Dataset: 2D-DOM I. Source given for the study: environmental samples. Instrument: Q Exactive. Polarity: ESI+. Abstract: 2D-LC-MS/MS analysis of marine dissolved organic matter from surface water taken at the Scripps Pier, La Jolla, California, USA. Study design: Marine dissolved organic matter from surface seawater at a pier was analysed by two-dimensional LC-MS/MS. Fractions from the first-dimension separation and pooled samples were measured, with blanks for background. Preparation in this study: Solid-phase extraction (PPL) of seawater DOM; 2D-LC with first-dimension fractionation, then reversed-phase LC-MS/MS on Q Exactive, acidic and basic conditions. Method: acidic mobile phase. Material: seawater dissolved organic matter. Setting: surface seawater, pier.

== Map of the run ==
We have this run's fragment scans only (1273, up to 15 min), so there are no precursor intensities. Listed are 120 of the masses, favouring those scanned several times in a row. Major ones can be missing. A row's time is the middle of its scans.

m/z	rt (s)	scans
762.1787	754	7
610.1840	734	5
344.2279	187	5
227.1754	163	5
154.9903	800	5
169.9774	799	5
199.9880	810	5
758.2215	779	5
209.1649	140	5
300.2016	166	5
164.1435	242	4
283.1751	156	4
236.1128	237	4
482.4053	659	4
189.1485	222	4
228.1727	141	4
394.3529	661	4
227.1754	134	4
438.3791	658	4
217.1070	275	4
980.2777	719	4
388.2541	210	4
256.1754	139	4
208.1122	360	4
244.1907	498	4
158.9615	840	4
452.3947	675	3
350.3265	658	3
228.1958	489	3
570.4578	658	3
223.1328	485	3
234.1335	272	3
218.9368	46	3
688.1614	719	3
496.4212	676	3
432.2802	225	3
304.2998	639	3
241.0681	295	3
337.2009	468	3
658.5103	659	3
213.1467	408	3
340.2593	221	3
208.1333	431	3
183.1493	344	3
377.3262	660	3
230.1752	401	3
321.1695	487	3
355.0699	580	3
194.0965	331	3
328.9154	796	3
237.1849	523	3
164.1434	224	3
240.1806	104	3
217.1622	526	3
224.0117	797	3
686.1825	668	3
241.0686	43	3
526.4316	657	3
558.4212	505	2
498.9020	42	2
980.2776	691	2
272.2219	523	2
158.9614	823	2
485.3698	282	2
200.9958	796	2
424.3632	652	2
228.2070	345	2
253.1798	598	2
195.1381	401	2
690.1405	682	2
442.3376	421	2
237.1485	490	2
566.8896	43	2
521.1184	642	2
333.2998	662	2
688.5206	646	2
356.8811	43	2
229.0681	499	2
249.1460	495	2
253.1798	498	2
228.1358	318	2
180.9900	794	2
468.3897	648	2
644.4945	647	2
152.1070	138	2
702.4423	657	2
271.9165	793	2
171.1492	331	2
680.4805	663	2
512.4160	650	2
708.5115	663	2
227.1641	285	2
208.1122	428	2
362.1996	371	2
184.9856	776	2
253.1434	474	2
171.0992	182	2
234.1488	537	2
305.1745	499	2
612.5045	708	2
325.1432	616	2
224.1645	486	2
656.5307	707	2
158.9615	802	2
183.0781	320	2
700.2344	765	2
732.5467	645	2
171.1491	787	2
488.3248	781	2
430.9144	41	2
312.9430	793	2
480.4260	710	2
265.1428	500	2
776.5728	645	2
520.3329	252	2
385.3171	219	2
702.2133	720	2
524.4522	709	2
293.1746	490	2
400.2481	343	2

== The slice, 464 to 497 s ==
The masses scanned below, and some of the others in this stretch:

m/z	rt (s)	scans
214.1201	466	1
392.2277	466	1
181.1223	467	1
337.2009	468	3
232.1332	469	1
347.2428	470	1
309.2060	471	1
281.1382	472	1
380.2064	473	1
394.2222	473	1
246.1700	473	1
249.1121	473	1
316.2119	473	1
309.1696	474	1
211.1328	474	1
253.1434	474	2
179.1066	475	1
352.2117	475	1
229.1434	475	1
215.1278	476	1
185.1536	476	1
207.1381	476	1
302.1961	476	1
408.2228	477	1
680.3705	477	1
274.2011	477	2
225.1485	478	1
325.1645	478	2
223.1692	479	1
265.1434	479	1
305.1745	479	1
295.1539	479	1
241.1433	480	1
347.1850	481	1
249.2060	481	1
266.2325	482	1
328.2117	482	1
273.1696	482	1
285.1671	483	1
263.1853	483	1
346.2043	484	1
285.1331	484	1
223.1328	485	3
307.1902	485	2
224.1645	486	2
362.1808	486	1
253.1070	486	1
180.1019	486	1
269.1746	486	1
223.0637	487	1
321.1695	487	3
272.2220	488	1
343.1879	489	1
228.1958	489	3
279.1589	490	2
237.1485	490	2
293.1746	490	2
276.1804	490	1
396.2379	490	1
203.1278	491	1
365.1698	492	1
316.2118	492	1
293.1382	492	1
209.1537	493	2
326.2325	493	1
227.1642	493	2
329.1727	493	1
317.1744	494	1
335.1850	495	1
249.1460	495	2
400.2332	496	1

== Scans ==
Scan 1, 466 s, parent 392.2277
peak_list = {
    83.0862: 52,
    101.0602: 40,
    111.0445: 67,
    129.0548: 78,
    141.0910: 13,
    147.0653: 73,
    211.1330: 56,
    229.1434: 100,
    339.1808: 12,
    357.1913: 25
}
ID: Ion C18H34NO8+, likely [M+NH4]+ of C18H30O8; structure open.
Possible structures for C18H30O8 [M+NH4]+ (probability):
- 6-[6-(5-carboxypentanoyloxy)hexoxy]-6-oxohexanoic acid, O=C(O)CCCCC(=O)OCCCCCCOC(=O)CCCCC(=O)O: 0.16
- 6-[4-(5-carboxypentanoyloxy)hexoxy]-6-oxohexanoic acid, CCC(CCCOC(=O)CCCCC(=O)O)OC(=O)CCCCC(=O)O: 0.04
- CC(CCCOC(=O)CCCCC(=O)O)COC(=O)CCCCC(=O)O: 0.04
- 6-[5-(5-carboxypentanoyloxy)hexoxy]-6-oxohexanoic acid, CC(CCCCOC(=O)CCCCC(=O)O)OC(=O)CCCCC(=O)O: 0.04
- CC(CCOC(=O)CCCCC(=O)O)CCOC(=O)CCCCC(=O)O: 0.03
- something else: 0.69
Annotated peaks:
- 357.1913 C18H29O7+ loss of H2O + NH3
- 339.1808 C18H27O6+ loss of 2 H2O + NH3
- 229.1434 C12H21O4+
- 211.1330 C12H19O3+
- 147.0653 C6H11O4+
- 141.0910 C8H13O2+
- 129.0548 C6H9O3+
- 111.0445 C6H7O2+
- 101.0602 C5H9O2+
- 83.0862 C6H11+

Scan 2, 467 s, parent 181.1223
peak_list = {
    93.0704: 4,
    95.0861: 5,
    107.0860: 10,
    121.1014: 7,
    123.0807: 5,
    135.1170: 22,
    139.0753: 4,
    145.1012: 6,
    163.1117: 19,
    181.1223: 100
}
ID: Neutral formula C11H16O2 ([M+H]+); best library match Dihydroactinidiolide, SMILES C12(C)CCCC(C)(C)C1=CC(=O)O2. Belongs to Organoheterocyclic compounds / Benzofurans.
Annotated peaks:
- 181.1223 C11H17O2+ precursor
- 163.1117 C11H15O+ loss of H2O
- 145.1012 C11H13+ loss of 2 H2O
- 139.0753 C8H11O2+ loss of C3H6
- 135.1170 C10H15+ loss of CH2O2
- 123.0807 C8H11O+ loss of C3H6O
- 121.1014 C9H13+ loss of C2H4O2
- 107.0860 C8H11+ loss of C3H6O2
- 95.0861 C7H11+ loss of C4H6O2
- 93.0704 C7H9+ loss of C4H8O2

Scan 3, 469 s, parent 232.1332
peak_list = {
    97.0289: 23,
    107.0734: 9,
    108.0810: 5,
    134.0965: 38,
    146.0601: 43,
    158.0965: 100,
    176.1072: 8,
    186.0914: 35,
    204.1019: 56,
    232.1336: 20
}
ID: Ion C14H18NO2+, likely [M+H]+ of C14H17NO2; structure open.
Annotated peaks:
- 232.1336 C14H18NO2+ precursor
- 204.1019 C12H14NO2+ loss of C2H4
- 186.0914 C12H12NO+ loss of C2H6O
- 176.1072 C11H14NO+ loss of C3H4O
- 158.0965 C11H12N+ loss of C3H6O2
- 146.0601 C9H8NO+ loss of C5H10O
- 134.0965 C9H12N+ loss of C5H6O2
- 108.0810 C7H10N+
- 97.0289 C5H5O2+

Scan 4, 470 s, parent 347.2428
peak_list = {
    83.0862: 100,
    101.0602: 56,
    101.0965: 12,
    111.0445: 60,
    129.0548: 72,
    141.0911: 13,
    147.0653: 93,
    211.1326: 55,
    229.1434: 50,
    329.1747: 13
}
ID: Ion C18H35O6+, likely [M+H]+ of C18H34O6; structure open. Class: Fatty Acyls.
Possible structures for C18H34O6 [M+H]+ (probability):
- bis(6-hydroxyhexyl) hexanedioate, O=C(CCCCC(=O)OCCCCCCO)OCCCCCCO: 0.20
- something else: 0.80
Annotated peaks:
- 229.1434 C12H21O4+
- 147.0653 C6H11O4+
- 141.0911 C8H13O2+
- 129.0548 C6H9O3+
- 111.0445 C6H7O2+
- 101.0965 C6H13O+
- 101.0602 C5H9O2+
- 83.0862 C6H11+

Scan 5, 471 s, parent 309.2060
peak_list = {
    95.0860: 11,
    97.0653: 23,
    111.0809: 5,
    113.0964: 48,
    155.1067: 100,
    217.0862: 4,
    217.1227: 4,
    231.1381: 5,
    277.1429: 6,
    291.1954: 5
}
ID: Composition C18H29O4+; not identified further.
Annotated peaks:
- 291.1954 C18H27O3+ loss of H2O
- 231.1381 C15H19O2+
- 155.1067 C9H15O2+
- 113.0964 C7H13O+
- 111.0809 C7H11O+
- 97.0653 C6H9O+
- 95.0860 C7H11+

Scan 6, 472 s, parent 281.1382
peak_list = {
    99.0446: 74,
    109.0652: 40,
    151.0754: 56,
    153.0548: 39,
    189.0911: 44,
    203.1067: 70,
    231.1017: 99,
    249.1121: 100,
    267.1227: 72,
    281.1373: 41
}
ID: Ion C15H21O5+, likely [M+H]+ of C15H20O5; structure open.
Annotated peaks:
- 281.1373 C15H21O5+ precursor
- 267.1227 C14H19O5+ loss of CH2
- 249.1121 C14H17O4+ loss of CH4O
- 231.1017 C14H15O3+
- 203.1067 C13H15O2+ loss of C2H6O3
- 189.0911 C12H13O2+ loss of C3H8O3
- 153.0548 C8H9O3+
- 151.0754 C9H11O2+
- 109.0652 C7H9O+
- 99.0446 C5H7O2+

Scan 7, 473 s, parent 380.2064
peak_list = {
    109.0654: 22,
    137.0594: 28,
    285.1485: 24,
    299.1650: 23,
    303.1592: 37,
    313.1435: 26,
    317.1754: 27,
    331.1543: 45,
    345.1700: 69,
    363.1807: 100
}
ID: Ion C20H30NO6+, likely [M+NH4]+ of C20H26O6; structure open.
Annotated peaks:
- 363.1807 C20H27O6+ loss of NH3
- 345.1700 C20H25O5+ loss of H2O + NH3
- 331.1543 C19H23O5+
- 317.1754 C19H25O4+ loss of CH5NO2
- 313.1435 C19H21O4+
- 303.1592 C18H23O4+ loss of C2H7NO2
- 299.1650 C19H23O3+
- 285.1485 C18H21O3+
- 137.0594 C8H9O2+
- 109.0654 C7H9O+

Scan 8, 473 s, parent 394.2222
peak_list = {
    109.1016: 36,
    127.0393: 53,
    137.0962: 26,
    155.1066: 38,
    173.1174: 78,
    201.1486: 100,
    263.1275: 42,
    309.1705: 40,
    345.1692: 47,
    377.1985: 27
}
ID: Ion C21H32NO6+, likely [M+NH4]+ of C21H28O6; structure open.
Annotated peaks:
- 309.1705 C17H25O5+ loss of C4H7NO
- 263.1275 C15H19O4+
- 201.1486 C11H21O3+
- 173.1174 C9H17O3+
- 155.1066 C9H15O2+
- 137.0962 C9H13O+
- 127.0393 C6H7O3+
- 109.1016 C8H13+

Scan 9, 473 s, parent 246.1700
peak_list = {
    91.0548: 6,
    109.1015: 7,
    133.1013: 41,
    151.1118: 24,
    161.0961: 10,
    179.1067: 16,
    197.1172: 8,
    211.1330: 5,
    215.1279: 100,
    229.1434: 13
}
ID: Composition C12H24NO4+; not identified further.
Annotated peaks:
- 229.1434 C12H21O4+ loss of NH3
- 215.1279 C11H19O4+ loss of CH5N
- 211.1330 C12H19O3+ loss of H2O + NH3
- 197.1172 C11H17O3+
- 179.1067 C11H15O2+
- 161.0961 C11H13O+
- 151.1118 C10H15O+
- 133.1013 C10H13+
- 109.1015 C8H13+
- 91.0548 C7H7+

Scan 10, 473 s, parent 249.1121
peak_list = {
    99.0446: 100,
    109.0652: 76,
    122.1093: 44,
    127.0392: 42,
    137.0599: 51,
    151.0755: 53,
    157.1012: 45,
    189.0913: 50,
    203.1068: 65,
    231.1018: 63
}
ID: Composition C14H17O4+; not identified further.
Annotated peaks:
- 231.1018 C14H15O3+ loss of H2O
- 203.1068 C13H15O2+ loss of CH2O2
- 189.0913 C12H13O2+ loss of C2H4O2
- 157.1012 C12H13+ loss of C2H4O4
- 151.0755 C9H11O2+ loss of C5H6O2
- 137.0599 C8H9O2+
- 127.0392 C6H7O3+
- 109.0652 C7H9O+
- 99.0446 C5H7O2+

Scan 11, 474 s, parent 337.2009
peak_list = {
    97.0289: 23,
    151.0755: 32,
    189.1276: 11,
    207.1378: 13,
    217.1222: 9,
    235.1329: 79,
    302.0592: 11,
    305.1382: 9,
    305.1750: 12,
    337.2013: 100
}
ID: Ion C19H29O5+, likely [M+H]+ of C19H28O5; structure open.
Annotated peaks:
- 337.2013 C19H29O5+ precursor
- 305.1750 C18H25O4+ loss of CH4O
- 235.1329 C14H19O3+
- 217.1222 C14H17O2+
- 207.1378 C13H19O2+
- 189.1276 C13H17O+
- 151.0755 C9H11O2+
- 97.0289 C5H5O2+

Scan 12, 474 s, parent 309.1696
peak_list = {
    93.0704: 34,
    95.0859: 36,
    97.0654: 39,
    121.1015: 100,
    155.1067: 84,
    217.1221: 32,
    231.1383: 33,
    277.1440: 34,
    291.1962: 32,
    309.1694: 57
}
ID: Tentative composition C17H25O5+.
Annotated peaks:
- 309.1694 C17H25O5+ precursor
- 277.1440 C16H21O4+ loss of CH4O
- 231.1383 C15H19O2+ loss of C2H6O3
- 217.1221 C14H17O2+ loss of C3H8O3
- 155.1067 C9H15O2+
- 121.1015 C9H13+
- 97.0654 C6H9O+
- 95.0859 C7H11+
- 93.0704 C7H9+

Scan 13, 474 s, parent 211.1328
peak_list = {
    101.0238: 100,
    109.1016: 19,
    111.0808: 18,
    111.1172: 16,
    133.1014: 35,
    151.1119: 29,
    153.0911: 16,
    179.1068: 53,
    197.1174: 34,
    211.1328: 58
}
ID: Composition C12H19O3+; not identified further.
Annotated peaks:
- 211.1328 C12H19O3+ precursor
- 197.1174 C11H17O3+ loss of CH2
- 179.1068 C11H15O2+ loss of CH4O
- 153.0911 C9H13O2+ loss of C3H6O
- 151.1119 C10H15O+ loss of C2H4O2
- 133.1014 C10H13+ loss of C2H6O3
- 111.1172 C8H15+
- 111.0808 C7H11O+
- 109.1016 C8H13+
- 101.0238 C4H5O3+

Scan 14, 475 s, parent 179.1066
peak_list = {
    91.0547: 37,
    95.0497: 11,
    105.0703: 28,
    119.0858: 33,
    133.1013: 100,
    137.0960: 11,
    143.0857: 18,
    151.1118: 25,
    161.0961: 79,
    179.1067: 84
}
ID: Composition C11H15O2+; not identified further.
Annotated peaks:
- 179.1067 C11H15O2+ precursor
- 161.0961 C11H13O+ loss of H2O
- 151.1118 C10H15O+ loss of CO
- 143.0857 C11H11+ loss of 2 H2O
- 137.0960 C9H13O+ loss of C2H2O
- 133.1013 C10H13+ loss of CH2O2
- 119.0858 C9H11+ loss of C2H4O2
- 105.0703 C8H9+ loss of C3H6O2
- 95.0497 C6H7O+ loss of C5H8O
- 91.0547 C7H7+ loss of C4H8O2

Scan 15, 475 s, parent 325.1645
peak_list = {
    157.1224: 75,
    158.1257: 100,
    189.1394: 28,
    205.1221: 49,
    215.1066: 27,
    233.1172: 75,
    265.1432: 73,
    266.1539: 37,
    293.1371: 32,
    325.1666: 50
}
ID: Ion C17H25O6+, likely [M+H]+ of C17H24O6; structure open.
Annotated peaks:
- 325.1666 C17H25O6+ precursor
- 265.1432 C15H21O4+ loss of C2H4O2
- 233.1172 C14H17O3+ loss of C3H8O3
- 215.1066 C14H15O2+
- 205.1221 C13H17O2+
- 157.1224 C9H17O2+

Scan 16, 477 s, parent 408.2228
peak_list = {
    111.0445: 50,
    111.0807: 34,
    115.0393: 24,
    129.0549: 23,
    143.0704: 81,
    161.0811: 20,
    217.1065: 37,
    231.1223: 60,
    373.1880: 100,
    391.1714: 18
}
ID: Composition C18H34NO9+; not identified further. Class: Glycerolipids.
Annotated peaks:
- 161.0811 C7H13O4+
- 143.0704 C7H11O3+
- 129.0549 C6H9O3+
- 115.0393 C5H7O3+
- 111.0807 C7H11O+
- 111.0445 C6H7O2+

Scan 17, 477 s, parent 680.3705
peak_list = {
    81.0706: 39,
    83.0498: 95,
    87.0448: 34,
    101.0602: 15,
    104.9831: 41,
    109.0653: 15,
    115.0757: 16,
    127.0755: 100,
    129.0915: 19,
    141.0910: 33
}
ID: Low-mass fragments fit 141.0910 C8H13O2+, 129.0915 C7H13O2+, 127.0755 C7H11O2+, 115.0757 C6H11O2+, 109.0653 C7H9O+, 101.0602 C5H9O2+, 83.0498 C5H7O+.

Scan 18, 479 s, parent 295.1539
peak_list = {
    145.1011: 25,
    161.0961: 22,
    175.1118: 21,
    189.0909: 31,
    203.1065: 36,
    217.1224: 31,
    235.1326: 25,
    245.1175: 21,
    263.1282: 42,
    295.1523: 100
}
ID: Neutral losses: CH4O to 263.1282, C2H4O2 to 235.1326. Low-mass fragments fit 161.0961 C11H13O+, 145.1011 C11H13+.

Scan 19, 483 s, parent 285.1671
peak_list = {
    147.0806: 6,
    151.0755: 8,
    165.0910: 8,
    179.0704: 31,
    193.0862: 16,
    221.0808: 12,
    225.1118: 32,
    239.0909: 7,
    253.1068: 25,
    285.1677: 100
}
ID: Composition C13H26NaO5+; not identified further. This ion alone may not settle the call.

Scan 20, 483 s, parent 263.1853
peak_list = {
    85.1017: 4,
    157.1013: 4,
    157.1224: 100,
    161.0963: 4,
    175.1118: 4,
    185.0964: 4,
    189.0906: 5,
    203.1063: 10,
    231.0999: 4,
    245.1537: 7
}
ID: Likely 2-[2-(2-hydroxyethoxy)ethoxy]ethyl heptanoate, CCCCCCC(=O)OCCOCCOCCO (C13H26O5, [M+H]+). Class: Fatty Acyls.
Possible structures for C13H26O5 [M+H]+ (probability):
- 2-[2-(2-hydroxyethoxy)ethoxy]ethyl heptanoate, CCCCCCC(=O)OCCOCCOCCO: 0.70
- something else: 0.30
Annotated peaks:
- 157.1224 C9H17O2+

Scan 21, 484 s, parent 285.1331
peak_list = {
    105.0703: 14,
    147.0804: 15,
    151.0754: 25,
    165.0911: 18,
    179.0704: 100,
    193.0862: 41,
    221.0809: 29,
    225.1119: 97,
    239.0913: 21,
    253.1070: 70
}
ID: Ion C14H21O6+, likely [M+H]+ of C14H20O6; structure open.
Annotated peaks:
- 253.1070 C13H17O5+ loss of CH4O
- 239.0913 C12H15O5+ loss of C2H6O
- 225.1119 C12H17O4+ loss of C2H4O2
- 221.0809 C12H13O4+
- 193.0862 C11H13O3+ loss of C3H8O3
- 179.0704 C10H11O3+
- 165.0911 C10H13O2+
- 151.0754 C9H11O2+
- 147.0804 C10H11O+
- 105.0703 C8H9+

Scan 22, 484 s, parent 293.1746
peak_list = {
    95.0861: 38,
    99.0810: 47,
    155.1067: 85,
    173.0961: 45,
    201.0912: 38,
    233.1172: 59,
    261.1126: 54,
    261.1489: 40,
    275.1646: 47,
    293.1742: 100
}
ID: Composition C17H25O4+; not identified further.
Annotated peaks:
- 293.1742 C17H25O4+ precursor
- 275.1646 C17H23O3+ loss of H2O
- 261.1489 C16H21O3+ loss of CH4O
- 233.1172 C14H17O3+ loss of C3H8O
- 173.0961 C12H13O+
- 155.1067 C9H15O2+
- 99.0810 C6H11O+
- 95.0861 C7H11+

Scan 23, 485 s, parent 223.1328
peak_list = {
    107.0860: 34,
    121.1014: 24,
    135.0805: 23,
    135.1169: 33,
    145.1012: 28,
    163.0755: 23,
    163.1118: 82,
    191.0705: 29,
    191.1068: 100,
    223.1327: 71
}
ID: Composition C13H19O3+; not identified further. This scan alone may not settle the call.
Annotated peaks:
- 223.1327 C13H19O3+ precursor
- 191.1068 C12H15O2+ loss of CH4O
- 163.1118 C11H15O+ loss of C2H4O2
- 163.0755 C10H11O2+ loss of C3H8O
- 145.1012 C11H13+ loss of C2H6O3
- 135.1169 C10H15+ loss of C3H4O3
- 135.0805 C9H11O+ loss of C4H8O2
- 121.1014 C9H13+
- 107.0860 C8H11+

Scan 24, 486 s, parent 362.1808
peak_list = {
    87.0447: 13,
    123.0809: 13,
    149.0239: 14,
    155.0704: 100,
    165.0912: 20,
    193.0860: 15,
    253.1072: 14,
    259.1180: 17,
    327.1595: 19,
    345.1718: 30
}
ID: Ion C16H28NO8+, likely [M+NH4]+ of C16H24O8; structure open.
Possible structures for C16H24O8 [M+NH4]+ (probability):
- CC1CC(=O)OC(C)CC(=O)OC(C)CC(=O)OC(C)CC(=O)O1: 0.26
- something else: 0.74
Annotated peaks:
- 259.1180 C12H19O6+
- 253.1072 C13H17O5+
- 193.0860 C11H13O3+
- 165.0912 C10H13O2+
- 155.0704 C8H11O3+
- 149.0239 C8H5O3+
- 123.0809 C8H11O+
- 87.0447 C4H7O2+

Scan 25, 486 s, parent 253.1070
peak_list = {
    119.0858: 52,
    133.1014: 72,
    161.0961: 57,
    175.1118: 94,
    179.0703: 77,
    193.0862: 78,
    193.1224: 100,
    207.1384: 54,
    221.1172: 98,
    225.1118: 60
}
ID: Composition C13H17O5+; not identified further.
Annotated peaks:
- 225.1118 C12H17O4+ loss of CO
- 193.0862 C11H13O3+ loss of C2H4O2
- 179.0703 C10H11O3+ loss of C3H6O2
- 175.1118 C12H15O+ loss of CH2O4
- 161.0961 C11H13O+ loss of C2H4O4
- 133.1014 C10H13+
- 119.0858 C9H11+

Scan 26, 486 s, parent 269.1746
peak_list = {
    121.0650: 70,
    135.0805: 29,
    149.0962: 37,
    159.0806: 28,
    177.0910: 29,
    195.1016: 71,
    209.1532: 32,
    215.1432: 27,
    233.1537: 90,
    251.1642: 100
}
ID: Composition C15H25O4+; not identified further.
Annotated peaks:
- 251.1642 C15H23O3+ loss of H2O
- 233.1537 C15H21O2+ loss of 2 H2O
- 215.1432 C15H19O+ loss of 3 H2O
- 209.1532 C13H21O2+ loss of C2H4O2
- 195.1016 C11H15O3+ loss of C4H10O
- 149.0962 C10H13O+
- 135.0805 C9H11O+
- 121.0650 C8H9O+

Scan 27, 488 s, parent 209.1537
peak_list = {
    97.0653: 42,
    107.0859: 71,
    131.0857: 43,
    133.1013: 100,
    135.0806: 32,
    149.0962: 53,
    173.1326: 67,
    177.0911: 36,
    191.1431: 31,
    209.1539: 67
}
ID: Composition C13H21O2+; not identified further. May be an in-source fragment.
Annotated peaks:
- 209.1539 C13H21O2+ precursor
- 191.1431 C13H19O+ loss of H2O
- 173.1326 C13H17+ loss of 2 H2O
- 149.0962 C10H13O+ loss of C3H8O
- 135.0806 C9H11O+ loss of C4H10O
- 133.1013 C10H13+ loss of C3H8O2
- 131.0857 C10H11+
- 107.0859 C8H11+
- 97.0653 C6H9O+

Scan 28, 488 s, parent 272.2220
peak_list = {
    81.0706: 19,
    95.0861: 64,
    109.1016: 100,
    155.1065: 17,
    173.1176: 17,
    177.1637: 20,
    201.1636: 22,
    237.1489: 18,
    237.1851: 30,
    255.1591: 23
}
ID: Ion C15H30NO3+, likely [M+NH4]+ of C15H26O3; structure open.
Annotated peaks:
- 237.1851 C15H25O2+ loss of H2O + NH3
- 201.1636 C15H21+
- 177.1637 C13H21+
- 173.1176 C9H17O3+ loss of C6H13N
- 155.1065 C9H15O2+
- 109.1016 C8H13+
- 95.0861 C7H11+
- 81.0706 C6H9+

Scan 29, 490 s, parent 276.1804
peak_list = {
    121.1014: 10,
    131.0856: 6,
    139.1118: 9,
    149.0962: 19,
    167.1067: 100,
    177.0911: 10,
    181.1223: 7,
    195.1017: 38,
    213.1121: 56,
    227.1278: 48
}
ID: Ion C13H26NO5+, likely [M+NH4]+ of C13H22O5; structure open.
Possible structures for C13H22O5 [M+NH4]+ (probability):
- dimethyl 4-oxoundecanedioate, COC(=O)CCCCCCC(=O)CCC(=O)OC: 0.43
- dimethyl 6-oxoundecanedioate, COC(=O)CCCCC(=O)CCCCC(=O)OC: 0.09
- dimethyl 5-oxoundecanedioate, COC(=O)CCCCCC(=O)CCCC(=O)OC: 0.06
- dimethyl 2-(4-oxobutyl)heptanedioate, COC(=O)CCCCC(CCCC=O)C(=O)OC: 0.06
- something else: 0.36
Annotated peaks:
- 227.1278 C12H19O4+
- 213.1121 C11H17O4+
- 195.1017 C11H15O3+
- 181.1223 C11H17O2+
- 177.0911 C11H13O2+
- 167.1067 C10H15O2+
- 149.0962 C10H13O+
- 139.1118 C9H15O+
- 131.0856 C10H11+
- 121.1014 C9H13+

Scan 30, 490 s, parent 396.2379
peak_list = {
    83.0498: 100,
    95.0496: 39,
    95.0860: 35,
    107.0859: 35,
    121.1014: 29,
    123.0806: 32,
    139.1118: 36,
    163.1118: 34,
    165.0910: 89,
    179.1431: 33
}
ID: Composition C21H34NO6+; not identified further.
Annotated peaks:
- 179.1431 C12H19O+
- 165.0910 C10H13O2+
- 163.1118 C11H15O+
- 139.1118 C9H15O+
- 123.0806 C8H11O+
- 121.1014 C9H13+
- 107.0859 C8H11+
- 95.0860 C7H11+
- 95.0496 C6H7O+
- 83.0498 C5H7O+

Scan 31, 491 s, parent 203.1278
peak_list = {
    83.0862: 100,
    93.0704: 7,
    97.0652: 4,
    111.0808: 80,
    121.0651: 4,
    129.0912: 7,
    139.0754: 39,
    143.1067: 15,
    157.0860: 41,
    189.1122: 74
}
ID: Ion C10H19O4+, likely [M+H]+ of C10H18O4; structure open.
Possible structures for C10H18O4 [M+H]+ (probability):
- 8-ethoxy-8-oxooctanoic acid, CCOC(=O)CCCCCCC(=O)O: 0.18
- Dimethyl suberate, COC(=O)CCCCCCC(=O)OC: 0.13
- Sebacic acid, O=C(O)CCCCCCCCC(=O)O: 0.09
- COC(=O)CCCCCCCC(=O)O: 0.08
- something else: 0.52
Annotated peaks:
- 189.1122 C9H17O4+ loss of CH2
- 157.0860 C8H13O3+ loss of C2H6O
- 143.1067 C8H15O2+ loss of C2H4O2
- 139.0754 C8H11O2+
- 129.0912 C7H13O2+ loss of C3H6O2
- 121.0651 C8H9O+
- 111.0808 C7H11O+ loss of C3H8O3
- 97.0652 C6H9O+
- 93.0704 C7H9+
- 83.0862 C6H11+

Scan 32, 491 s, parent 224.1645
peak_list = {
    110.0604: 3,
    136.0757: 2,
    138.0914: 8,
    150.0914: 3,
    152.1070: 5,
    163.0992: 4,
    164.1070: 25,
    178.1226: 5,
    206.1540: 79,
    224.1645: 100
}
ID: Ion C13H22NO2+, likely [M+H]+ of C13H21NO2; structure open.
Annotated peaks:
- 224.1645 C13H22NO2+ precursor
- 206.1540 C13H20NO+ loss of H2O
- 178.1226 C11H16NO+ loss of C2H6O
- 164.1070 C10H14NO+ loss of C3H8O
- 152.1070 C9H14NO+ loss of C4H8O
- 150.0914 C9H12NO+ loss of C4H10O
- 138.0914 C8H12NO+ loss of C5H10O
- 110.0604 C6H8NO+

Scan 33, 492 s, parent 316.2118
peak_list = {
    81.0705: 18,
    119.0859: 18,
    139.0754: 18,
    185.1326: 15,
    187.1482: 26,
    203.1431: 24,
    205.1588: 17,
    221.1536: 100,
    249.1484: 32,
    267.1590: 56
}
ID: Composition C16H30NO5+; not identified further.
Annotated peaks:
- 267.1590 C15H23O4+
- 249.1484 C15H21O3+
- 221.1536 C14H21O2+
- 205.1588 C14H21O+
- 203.1431 C14H19O+
- 187.1482 C14H19+
- 185.1326 C14H17+
- 139.0754 C8H11O2+
- 119.0859 C9H11+
- 81.0705 C6H9+

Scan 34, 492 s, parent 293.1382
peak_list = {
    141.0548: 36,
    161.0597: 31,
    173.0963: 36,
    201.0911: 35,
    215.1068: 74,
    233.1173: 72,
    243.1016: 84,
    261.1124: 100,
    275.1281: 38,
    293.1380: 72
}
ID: Composition C16H21O5+; not identified further.
Annotated peaks:
- 293.1380 C16H21O5+ precursor
- 275.1281 C16H19O4+ loss of H2O
- 261.1124 C15H17O4+ loss of CH4O
- 243.1016 C15H15O3+
- 233.1173 C14H17O3+ loss of C2H4O2
- 215.1068 C14H15O2+ loss of C2H6O3
- 201.0911 C13H13O2+ loss of C3H8O3
- 173.0963 C12H13O+
- 161.0597 C10H9O2+
- 141.0548 C7H9O3+

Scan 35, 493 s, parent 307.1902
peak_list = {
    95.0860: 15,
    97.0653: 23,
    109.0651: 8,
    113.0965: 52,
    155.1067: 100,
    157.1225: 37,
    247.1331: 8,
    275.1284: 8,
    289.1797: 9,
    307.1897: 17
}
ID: Composition C18H27O4+; not identified further.
Annotated peaks:
- 307.1897 C18H27O4+ precursor
- 289.1797 C18H25O3+ loss of H2O
- 247.1331 C15H19O3+ loss of C3H8O
- 157.1225 C9H17O2+
- 155.1067 C9H15O2+
- 113.0965 C7H13O+
- 109.0651 C7H9O+
- 97.0653 C6H9O+
- 95.0860 C7H11+

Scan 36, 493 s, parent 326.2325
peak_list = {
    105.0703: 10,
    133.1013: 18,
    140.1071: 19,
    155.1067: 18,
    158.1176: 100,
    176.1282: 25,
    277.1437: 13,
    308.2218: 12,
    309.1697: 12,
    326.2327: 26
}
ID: Composition C18H32NO4+; not identified further.
Annotated peaks:
- 326.2327 C18H32NO4+ precursor
- 308.2218 C18H30NO3+ loss of H2O
- 176.1282 C8H18NO3+
- 158.1176 C8H16NO2+
- 155.1067 C9H15O2+
- 140.1071 C8H14NO+
- 133.1013 C10H13+
- 105.0703 C8H9+

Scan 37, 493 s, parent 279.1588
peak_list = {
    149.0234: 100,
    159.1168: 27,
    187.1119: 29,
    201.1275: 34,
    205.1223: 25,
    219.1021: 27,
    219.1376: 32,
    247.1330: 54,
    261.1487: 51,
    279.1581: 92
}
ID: Composition C16H23O4+; not identified further.
Annotated peaks:
- 279.1581 C16H23O4+ precursor
- 261.1487 C16H21O3+ loss of H2O
- 247.1330 C15H19O3+ loss of CH4O
- 219.1376 C14H19O2+ loss of C2H4O2
- 219.1021 C13H15O3+ loss of C3H8O
- 205.1223 C13H17O2+ loss of C3H6O2
- 201.1275 C14H17O+ loss of C2H6O3
- 187.1119 C13H15O+ loss of C3H8O3
- 159.1168 C12H15+
- 149.0234 C8H5O3+

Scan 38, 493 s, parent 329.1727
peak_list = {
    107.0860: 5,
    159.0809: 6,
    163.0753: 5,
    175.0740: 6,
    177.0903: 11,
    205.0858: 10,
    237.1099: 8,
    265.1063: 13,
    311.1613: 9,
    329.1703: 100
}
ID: Low-mass fragments fit 107.0860 C8H11+.

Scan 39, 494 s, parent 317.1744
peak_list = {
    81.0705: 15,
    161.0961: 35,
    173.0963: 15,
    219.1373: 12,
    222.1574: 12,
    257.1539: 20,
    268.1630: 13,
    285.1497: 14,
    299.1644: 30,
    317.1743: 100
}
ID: Composition C19H25O4+; not identified further.
Annotated peaks:
- 317.1743 C19H25O4+ precursor
- 299.1644 C19H23O3+ loss of H2O
- 285.1497 C18H21O3+ loss of CH4O
- 257.1539 C17H21O2+ loss of C2H4O2
- 173.0963 C12H13O+
- 161.0961 C11H13O+
- 81.0705 C6H9+

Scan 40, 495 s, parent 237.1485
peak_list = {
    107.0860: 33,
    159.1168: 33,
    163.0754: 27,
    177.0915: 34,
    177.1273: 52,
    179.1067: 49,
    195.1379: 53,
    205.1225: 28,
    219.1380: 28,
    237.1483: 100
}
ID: Ion C14H21O3+, likely [M+H]+ of C14H20O3; structure open.
Annotated peaks:
- 237.1483 C14H21O3+ precursor
- 219.1380 C14H19O2+ loss of H2O
- 205.1225 C13H17O2+ loss of CH4O
- 195.1379 C12H19O2+ loss of C2H2O
- 179.1067 C11H15O2+ loss of C3H6O
- 177.1273 C12H17O+ loss of C2H4O2
- 177.0915 C11H13O2+ loss of C3H8O
- 163.0754 C10H11O2+ loss of C4H10O
- 159.1168 C12H15+ loss of C2H6O3
- 107.0860 C8H11+

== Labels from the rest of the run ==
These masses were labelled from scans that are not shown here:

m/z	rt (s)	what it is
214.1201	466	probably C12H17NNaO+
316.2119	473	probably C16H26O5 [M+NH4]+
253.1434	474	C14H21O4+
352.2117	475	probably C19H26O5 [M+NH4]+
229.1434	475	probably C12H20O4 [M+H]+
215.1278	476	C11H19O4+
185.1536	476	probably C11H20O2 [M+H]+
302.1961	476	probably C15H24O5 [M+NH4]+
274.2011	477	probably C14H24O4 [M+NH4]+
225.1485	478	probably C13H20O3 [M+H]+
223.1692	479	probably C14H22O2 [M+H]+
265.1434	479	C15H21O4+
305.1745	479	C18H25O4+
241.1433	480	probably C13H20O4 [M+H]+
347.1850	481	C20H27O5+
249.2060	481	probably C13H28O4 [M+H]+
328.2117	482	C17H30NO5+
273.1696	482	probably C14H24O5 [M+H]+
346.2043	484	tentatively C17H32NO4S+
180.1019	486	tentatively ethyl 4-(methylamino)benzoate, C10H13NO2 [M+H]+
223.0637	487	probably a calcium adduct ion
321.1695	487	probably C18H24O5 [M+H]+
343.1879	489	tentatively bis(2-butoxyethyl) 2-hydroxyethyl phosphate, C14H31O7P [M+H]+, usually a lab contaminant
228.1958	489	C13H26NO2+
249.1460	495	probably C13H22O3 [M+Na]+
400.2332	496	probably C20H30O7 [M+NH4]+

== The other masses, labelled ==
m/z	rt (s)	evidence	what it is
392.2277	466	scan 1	probably C18H30O8 [M+NH4]+
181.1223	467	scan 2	putatively Dihydroactinidiolide, C11H16O2 [M+H]+
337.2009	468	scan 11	probably C19H28O5 [M+H]+
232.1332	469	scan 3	probably C14H17NO2 [M+H]+
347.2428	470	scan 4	probably C18H34O6 [M+H]+
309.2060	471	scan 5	C18H29O4+
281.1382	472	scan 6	probably C15H20O5 [M+H]+
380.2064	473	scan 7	probably C20H26O6 [M+NH4]+
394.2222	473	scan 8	probably C21H28O6 [M+NH4]+
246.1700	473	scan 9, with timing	probably [M+NH4]+ of the molecule that gives 229.1434 (C12H20O4)
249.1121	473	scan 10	C14H17O4+
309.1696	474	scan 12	tentatively C17H25O5+
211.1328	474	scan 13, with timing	probably [M+H-H2O]+ of the molecule that gives 229.1434 (C12H20O4)
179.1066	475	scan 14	C11H15O2+
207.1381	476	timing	probably [M+H-H2O]+ of the molecule that gives 225.1485 (C13H20O3)
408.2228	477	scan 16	C18H34NO9+
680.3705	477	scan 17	not assigned
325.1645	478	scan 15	probably C17H24O6 [M+H]+
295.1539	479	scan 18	not assigned
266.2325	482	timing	probably [M+NH4]+ of the molecule that gives 249.2060 (C13H28O4)
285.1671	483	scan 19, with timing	probably [M+Na]+ of the molecule that gives 263.1853 (C13H26O5), usually a lab contaminant
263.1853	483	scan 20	likely 2-[2-(2-hydroxyethoxy)ethoxy]ethyl heptanoate, C13H26O5 [M+H]+, usually a lab contaminant
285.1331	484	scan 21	probably C14H20O6 [M+H]+
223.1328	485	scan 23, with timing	probably [M+H-H2O]+ of the molecule that gives 241.1433 (C13H20O4)
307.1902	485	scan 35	C18H27O4+
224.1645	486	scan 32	probably C13H21NO2 [M+H]+
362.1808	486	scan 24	probably C16H24O8 [M+NH4]+
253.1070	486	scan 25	C13H17O5+
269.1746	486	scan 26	C15H25O4+
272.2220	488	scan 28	probably C15H26O3 [M+NH4]+
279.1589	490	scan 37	C16H23O4+
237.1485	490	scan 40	probably C14H20O3 [M+H]+
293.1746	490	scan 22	C17H25O4+
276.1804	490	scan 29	probably C13H22O5 [M+NH4]+
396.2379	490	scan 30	C21H34NO6+
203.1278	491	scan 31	probably C10H18O4 [M+H]+
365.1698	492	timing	probably [M+Na]+ of the molecule that gives 343.1879 (tentatively bis(2-butoxyethyl) 2-hydroxyethyl phosphate), usually a lab contaminant
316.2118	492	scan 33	C16H30NO5+
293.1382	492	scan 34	C16H21O5+
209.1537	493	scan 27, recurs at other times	C13H21O2+ (perhaps background, or a peak's tail)
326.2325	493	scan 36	C18H32NO4+
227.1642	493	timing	probably [M+H]+ of the molecule that gives 249.1460 (C13H22O3)
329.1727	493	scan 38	not assigned
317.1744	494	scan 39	C19H25O4+
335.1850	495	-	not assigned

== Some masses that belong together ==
- At 475 s, 3 masses probably come from one molecule, C12H20O4: 229.1434 [M+H]+, 246.1700 [M+NH4]+ and 211.1328 [M+H-H2O]+.
- At 478 s, 2 masses probably come from one molecule, C13H20O3: 225.1485 [M+H]+ and 207.1381 [M+H-H2O]+.
- At 480 s, 2 masses probably come from one molecule, C13H20O4: 241.1433 [M+H]+ and 223.1328 [M+H-H2O]+.
- At 481 s, 2 masses probably come from one molecule, C13H28O4: 249.2060 [M+H]+ and 266.2325 [M+NH4]+.
- At 483 s, 2 masses probably come from one molecule, likely 2-[2-(2-hydroxyethoxy)ethoxy]ethyl heptanoate (C13H26O5), usually a lab contaminant: 263.1853 [M+H]+ and 285.1671 [M+Na]+.
- At 489 s, 2 masses probably come from one molecule, tentatively bis(2-butoxyethyl) 2-hydroxyethyl phosphate (C14H31O7P), usually a lab contaminant: 343.1879 [M+H]+ and 365.1698 [M+Na]+.
- At 495 s, 2 masses probably come from one molecule, C13H22O3: 249.1460 [M+Na]+ and 227.1642 [M+H]+.